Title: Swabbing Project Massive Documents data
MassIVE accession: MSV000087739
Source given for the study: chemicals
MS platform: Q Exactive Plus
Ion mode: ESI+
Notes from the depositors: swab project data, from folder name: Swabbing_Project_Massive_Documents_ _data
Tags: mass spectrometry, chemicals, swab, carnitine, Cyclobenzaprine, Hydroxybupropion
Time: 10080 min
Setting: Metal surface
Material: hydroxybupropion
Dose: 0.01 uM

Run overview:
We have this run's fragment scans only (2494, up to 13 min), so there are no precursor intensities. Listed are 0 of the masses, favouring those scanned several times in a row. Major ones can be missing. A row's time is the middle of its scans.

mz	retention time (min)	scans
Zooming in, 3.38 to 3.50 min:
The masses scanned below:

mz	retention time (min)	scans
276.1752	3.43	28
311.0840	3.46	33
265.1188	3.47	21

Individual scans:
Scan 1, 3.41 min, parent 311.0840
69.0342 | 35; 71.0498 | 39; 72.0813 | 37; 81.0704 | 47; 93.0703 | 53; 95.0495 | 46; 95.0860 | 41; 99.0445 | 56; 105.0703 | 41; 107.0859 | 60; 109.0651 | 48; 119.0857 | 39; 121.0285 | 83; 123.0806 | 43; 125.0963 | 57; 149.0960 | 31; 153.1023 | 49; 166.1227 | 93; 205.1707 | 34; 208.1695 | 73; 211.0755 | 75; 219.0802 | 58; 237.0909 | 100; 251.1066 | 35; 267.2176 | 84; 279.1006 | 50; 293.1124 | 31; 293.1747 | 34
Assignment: Low-mass fragments fit 119.0857 C9H11+, 107.0859 C8H11+, 105.0703 C8H9+, 95.0860 C7H11+, 93.0703 C7H9+, 81.0704 C6H9+, 72.0813 C4H10N+, 71.0498 C4H7O+, 69.0342 C4H5O+.

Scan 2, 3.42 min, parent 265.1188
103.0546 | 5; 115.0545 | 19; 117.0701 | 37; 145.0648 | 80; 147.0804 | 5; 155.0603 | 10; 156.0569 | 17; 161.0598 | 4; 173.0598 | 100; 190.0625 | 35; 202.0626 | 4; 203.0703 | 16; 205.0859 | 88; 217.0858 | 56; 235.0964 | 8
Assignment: C13H17N2O4+; most likely C13H16N2O4 as [M+H]+. No structure assigned.
Peak assignments: 103.0546 = C8H7+ | 115.0545 = C9H7+ | 117.0701 = C9H9+ | 145.0648 = C10H9O+ | 147.0804 = C10H11O+ | 155.0603 = C10H7N2+ | 156.0569 = C11H8O+• | 161.0598 = C10H9O2+ | 173.0598 = C11H9O2+ loss of C2H8N2O2 | 190.0625 = C11H10O3+• | 203.0703 = C12H11O3+ loss of CH6N2O | 205.0859 = C12H13O3+ loss of CH4N2O

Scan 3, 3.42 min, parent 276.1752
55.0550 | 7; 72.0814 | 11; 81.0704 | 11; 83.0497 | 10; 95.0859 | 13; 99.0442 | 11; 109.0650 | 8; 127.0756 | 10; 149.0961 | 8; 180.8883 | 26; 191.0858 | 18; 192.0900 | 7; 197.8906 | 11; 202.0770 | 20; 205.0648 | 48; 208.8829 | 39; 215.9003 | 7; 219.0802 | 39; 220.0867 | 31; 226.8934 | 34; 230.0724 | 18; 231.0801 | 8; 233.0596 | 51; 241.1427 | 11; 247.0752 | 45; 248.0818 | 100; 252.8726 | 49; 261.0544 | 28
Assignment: Low-mass fragments fit 95.0859 C7H11+, 83.0497 C5H7O+, 81.0704 C6H9+, 72.0814 C4H10N+, 55.0550 C4H7+.

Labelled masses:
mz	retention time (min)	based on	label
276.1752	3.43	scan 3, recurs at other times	no label (perhaps background, or a peak's tail)
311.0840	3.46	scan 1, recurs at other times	no label (perhaps background, or a peak's tail)
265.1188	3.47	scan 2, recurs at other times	probably C13H16N2O4 [M+H]+ (perhaps background, or a peak's tail)